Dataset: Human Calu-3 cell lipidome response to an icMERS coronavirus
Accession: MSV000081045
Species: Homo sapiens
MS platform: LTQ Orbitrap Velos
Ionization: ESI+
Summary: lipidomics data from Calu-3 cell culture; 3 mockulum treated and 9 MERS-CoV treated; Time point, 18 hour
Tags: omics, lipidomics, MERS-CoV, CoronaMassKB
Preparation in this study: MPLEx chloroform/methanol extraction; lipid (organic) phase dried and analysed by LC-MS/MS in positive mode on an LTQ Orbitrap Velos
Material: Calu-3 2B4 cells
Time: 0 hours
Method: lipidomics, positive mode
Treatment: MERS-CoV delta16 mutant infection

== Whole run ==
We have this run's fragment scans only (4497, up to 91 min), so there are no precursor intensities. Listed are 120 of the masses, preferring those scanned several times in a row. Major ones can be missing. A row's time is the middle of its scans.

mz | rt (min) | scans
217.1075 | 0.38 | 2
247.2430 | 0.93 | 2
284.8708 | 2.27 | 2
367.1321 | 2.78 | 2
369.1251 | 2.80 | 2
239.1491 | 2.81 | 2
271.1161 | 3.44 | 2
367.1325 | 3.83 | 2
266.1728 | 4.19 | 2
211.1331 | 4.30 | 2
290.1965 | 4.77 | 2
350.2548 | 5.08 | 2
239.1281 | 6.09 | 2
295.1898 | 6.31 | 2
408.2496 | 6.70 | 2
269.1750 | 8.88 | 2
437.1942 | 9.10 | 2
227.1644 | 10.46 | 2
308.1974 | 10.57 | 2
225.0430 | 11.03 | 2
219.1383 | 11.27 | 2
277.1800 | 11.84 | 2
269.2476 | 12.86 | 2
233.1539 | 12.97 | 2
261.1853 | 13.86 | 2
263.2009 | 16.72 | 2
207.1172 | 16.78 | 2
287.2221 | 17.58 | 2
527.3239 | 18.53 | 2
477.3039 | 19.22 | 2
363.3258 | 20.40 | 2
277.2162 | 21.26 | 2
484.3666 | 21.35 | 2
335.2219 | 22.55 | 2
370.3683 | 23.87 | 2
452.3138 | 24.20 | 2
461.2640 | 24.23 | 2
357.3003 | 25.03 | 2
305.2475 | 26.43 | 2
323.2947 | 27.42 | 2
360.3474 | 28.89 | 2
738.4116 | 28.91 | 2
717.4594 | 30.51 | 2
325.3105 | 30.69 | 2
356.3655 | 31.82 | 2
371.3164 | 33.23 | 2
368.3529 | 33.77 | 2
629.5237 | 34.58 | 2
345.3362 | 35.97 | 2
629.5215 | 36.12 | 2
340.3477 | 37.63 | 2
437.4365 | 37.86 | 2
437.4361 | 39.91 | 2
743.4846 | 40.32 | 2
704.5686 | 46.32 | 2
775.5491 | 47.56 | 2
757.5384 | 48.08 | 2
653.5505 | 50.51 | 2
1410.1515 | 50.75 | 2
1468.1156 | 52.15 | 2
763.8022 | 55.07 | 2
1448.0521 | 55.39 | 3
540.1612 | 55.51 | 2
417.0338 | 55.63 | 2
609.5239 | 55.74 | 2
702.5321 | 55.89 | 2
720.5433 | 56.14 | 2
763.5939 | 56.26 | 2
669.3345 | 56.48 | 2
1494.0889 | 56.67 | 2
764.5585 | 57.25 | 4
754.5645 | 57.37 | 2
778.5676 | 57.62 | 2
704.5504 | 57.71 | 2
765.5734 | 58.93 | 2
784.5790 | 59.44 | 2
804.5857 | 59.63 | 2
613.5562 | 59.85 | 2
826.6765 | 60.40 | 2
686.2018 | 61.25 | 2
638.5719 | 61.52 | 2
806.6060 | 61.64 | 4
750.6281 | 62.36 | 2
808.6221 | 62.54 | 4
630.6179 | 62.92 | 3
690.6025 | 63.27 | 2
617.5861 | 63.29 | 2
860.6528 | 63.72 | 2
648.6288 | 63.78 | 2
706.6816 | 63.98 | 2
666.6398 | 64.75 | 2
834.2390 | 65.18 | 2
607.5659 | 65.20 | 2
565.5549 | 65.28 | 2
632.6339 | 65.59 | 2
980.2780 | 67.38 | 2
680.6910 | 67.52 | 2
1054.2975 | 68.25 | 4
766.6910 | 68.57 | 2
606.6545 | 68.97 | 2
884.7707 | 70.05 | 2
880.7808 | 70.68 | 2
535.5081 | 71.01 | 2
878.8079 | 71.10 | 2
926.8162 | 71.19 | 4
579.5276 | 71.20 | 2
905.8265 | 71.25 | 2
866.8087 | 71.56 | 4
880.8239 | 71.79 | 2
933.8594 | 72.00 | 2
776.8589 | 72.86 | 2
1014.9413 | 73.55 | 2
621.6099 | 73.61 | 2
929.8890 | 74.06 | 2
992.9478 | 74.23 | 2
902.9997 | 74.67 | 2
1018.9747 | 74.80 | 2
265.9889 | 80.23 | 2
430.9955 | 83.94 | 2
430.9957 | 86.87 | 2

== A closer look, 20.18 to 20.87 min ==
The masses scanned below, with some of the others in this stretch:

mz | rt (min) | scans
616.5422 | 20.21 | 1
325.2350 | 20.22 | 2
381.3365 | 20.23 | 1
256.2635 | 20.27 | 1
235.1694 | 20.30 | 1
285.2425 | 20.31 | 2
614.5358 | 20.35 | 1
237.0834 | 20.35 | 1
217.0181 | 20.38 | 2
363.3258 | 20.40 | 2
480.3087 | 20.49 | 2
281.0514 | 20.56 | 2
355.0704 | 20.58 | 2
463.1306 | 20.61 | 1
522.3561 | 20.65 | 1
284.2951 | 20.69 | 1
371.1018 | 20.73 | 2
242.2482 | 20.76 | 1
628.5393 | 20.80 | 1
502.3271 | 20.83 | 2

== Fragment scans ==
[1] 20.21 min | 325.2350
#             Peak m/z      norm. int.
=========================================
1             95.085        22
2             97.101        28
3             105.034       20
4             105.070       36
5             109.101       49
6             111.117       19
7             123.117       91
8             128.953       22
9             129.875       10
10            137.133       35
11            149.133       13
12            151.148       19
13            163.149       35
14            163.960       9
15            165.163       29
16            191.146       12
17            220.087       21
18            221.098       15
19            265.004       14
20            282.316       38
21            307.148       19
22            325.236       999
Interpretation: Low-mass fragments fit 165.163 C12H21+, 123.117 C9H15+, 111.117 C8H15+, 109.101 C8H13+, 105.070 C8H9+, 97.101 C7H13+, 95.085 C7H11+.

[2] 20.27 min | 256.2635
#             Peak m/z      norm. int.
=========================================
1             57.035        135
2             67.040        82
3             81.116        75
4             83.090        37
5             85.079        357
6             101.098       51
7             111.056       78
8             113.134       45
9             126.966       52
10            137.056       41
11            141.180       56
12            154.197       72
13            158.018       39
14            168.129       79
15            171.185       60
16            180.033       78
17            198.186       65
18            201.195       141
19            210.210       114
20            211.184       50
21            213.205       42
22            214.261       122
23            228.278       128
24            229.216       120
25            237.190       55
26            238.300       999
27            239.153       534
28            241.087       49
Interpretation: Ion formula probably C16H34NO+.

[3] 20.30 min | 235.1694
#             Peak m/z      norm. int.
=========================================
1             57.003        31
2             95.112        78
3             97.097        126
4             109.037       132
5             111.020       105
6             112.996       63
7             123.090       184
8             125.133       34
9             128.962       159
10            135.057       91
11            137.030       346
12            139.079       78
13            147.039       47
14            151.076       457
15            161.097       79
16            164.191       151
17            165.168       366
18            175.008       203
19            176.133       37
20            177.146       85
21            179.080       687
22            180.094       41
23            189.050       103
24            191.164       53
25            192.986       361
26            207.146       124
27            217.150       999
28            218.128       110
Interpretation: Ion formula probably C15H23O2+. Some main peaks are unassigned, so the spectrum may be mixed.

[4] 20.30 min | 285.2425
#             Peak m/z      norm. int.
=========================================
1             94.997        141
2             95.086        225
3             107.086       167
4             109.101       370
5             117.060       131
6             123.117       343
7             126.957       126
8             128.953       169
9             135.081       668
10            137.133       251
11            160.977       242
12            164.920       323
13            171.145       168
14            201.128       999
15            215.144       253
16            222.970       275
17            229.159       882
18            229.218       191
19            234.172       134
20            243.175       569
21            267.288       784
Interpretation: Ion formula probably C17H33O3+.

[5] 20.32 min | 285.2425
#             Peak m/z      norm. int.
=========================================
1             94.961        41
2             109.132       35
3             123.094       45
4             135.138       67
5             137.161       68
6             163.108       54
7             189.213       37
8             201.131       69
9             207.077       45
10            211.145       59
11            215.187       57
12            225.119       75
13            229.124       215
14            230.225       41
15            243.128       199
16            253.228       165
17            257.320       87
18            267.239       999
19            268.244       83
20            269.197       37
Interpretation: Ion formula probably C17H33O3+. A better scan would help confirm this. Some main peaks are unassigned, so the spectrum may be mixed.

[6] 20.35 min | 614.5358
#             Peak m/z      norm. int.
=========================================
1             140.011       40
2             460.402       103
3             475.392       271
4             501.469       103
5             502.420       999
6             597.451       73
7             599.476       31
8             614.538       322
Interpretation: Likely inorganic or metal-containing ion. A better scan would help confirm this. Estimated probability 0.78.

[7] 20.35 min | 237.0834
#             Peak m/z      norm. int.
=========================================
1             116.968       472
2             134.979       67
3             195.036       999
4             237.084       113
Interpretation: Likely inorganic or metal-containing ion. Estimated probability 0.93.

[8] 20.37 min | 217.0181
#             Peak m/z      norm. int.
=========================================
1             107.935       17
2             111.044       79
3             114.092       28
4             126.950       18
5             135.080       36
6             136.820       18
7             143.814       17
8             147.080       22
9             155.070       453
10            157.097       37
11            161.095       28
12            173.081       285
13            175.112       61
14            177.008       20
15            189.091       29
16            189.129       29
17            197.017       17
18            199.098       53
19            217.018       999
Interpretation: Low-mass fragments fit 111.044 C6H7O2+.

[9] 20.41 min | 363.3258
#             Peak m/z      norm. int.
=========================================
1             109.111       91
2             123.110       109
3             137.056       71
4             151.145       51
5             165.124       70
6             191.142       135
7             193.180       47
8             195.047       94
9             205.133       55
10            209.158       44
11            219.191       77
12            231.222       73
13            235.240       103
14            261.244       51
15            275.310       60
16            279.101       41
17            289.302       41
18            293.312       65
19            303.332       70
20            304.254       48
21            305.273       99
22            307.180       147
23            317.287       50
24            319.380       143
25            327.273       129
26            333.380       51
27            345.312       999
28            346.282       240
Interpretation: Ion formula probably C24H43O2+. A better scan would help confirm this.

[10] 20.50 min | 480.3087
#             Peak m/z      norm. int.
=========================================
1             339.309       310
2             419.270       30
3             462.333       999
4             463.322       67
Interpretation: Ion formula probably C23H47NO7P+. A better scan would help confirm this. Some main peaks are unassigned, so the spectrum may be mixed.

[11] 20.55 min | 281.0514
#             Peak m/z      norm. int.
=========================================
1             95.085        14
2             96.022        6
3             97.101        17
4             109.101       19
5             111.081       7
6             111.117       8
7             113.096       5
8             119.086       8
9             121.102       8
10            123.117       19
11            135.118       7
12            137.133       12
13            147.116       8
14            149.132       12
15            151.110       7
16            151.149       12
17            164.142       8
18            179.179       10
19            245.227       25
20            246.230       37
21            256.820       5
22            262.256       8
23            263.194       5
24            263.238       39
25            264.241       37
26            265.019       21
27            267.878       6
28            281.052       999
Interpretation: No annotation.

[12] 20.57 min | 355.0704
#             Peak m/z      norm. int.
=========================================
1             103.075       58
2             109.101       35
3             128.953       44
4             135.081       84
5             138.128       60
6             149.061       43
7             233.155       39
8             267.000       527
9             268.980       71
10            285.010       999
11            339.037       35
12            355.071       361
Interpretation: Likely siloxane background ion. Estimated probability 0.95.

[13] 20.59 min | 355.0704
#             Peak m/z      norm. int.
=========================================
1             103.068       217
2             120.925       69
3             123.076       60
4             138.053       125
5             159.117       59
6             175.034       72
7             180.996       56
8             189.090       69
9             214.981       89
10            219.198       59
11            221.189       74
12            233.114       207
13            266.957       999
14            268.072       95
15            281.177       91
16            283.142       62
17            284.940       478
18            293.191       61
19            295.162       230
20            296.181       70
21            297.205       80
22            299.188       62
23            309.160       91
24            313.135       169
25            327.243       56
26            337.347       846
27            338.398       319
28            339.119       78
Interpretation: Likely siloxane background ion. A better scan would help confirm this. Estimated probability 0.93.

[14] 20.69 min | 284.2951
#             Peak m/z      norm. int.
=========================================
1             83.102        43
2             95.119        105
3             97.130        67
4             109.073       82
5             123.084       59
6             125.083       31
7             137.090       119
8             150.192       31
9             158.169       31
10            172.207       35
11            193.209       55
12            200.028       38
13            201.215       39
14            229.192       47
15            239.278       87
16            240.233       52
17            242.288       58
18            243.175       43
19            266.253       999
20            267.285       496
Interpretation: Ion formula probably C18H38NO+. Some main peaks are unassigned, so the spectrum may be mixed.

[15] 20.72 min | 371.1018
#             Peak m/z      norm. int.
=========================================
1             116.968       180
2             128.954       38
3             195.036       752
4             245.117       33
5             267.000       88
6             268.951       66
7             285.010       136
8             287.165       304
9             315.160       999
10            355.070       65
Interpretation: Likely siloxane background ion. A better scan would help confirm this. Estimated probability 0.93.

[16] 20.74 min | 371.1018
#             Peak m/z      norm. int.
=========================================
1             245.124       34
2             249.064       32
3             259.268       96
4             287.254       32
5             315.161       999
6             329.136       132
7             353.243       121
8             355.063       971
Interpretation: Likely siloxane background ion. A better scan would help confirm this. Estimated probability 0.93.

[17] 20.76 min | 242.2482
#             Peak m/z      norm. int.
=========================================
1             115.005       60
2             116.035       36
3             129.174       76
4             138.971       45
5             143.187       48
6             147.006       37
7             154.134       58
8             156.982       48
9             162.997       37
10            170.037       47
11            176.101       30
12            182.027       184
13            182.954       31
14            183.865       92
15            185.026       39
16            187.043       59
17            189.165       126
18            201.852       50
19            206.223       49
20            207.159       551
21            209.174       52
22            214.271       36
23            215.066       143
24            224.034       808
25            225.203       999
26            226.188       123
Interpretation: Ion formula probably C15H32NO+. A better scan would help confirm this. Some main peaks are unassigned, so the spectrum may be mixed.

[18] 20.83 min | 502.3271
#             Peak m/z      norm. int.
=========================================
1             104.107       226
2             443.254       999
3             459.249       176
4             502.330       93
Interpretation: Probably LPC O-16:1, C24H50NO6P, as [M+Na]+. Estimated probability 0.83.
Fragment ions: 104.107 C5H14NO+; 443.254 C21H41NaO6P+ loss of C3H9N; 502.330 C24H50NNaO6P+ (precursor)

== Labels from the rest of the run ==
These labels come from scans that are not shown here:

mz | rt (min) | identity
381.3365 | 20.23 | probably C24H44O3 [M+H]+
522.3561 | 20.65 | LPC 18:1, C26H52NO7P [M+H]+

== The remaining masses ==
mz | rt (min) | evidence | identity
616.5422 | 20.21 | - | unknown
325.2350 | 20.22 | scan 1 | unknown
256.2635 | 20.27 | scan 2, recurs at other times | tentatively C16H34NO+ (perhaps background, or a peak's tail)
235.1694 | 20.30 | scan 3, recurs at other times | tentatively C15H23O2+ (the spectrum may be mixed) (perhaps background, or a peak's tail)
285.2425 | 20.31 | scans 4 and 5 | tentatively C17H33O3+
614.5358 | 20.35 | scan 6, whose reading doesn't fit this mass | unknown
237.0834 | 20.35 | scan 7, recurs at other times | probably an inorganic or metal-containing ion (perhaps background, or a peak's tail)
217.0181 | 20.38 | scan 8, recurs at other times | unknown (perhaps background, or a peak's tail)
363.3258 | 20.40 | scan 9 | tentatively C24H43O2+
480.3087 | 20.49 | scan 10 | tentatively C23H47NO7P+ (the spectrum may be mixed)
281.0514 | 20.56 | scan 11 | unknown
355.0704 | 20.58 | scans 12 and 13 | probably a siloxane background ion
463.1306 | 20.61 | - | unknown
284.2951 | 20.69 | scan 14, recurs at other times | tentatively C18H38NO+ (the spectrum may be mixed) (perhaps background, or a peak's tail)
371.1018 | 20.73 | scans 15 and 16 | probably a siloxane background ion
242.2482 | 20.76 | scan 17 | tentatively C15H32NO+ (the spectrum may be mixed)
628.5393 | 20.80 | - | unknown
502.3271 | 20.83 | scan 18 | likely LPC O-16:1, C24H50NO6P [M+Na]+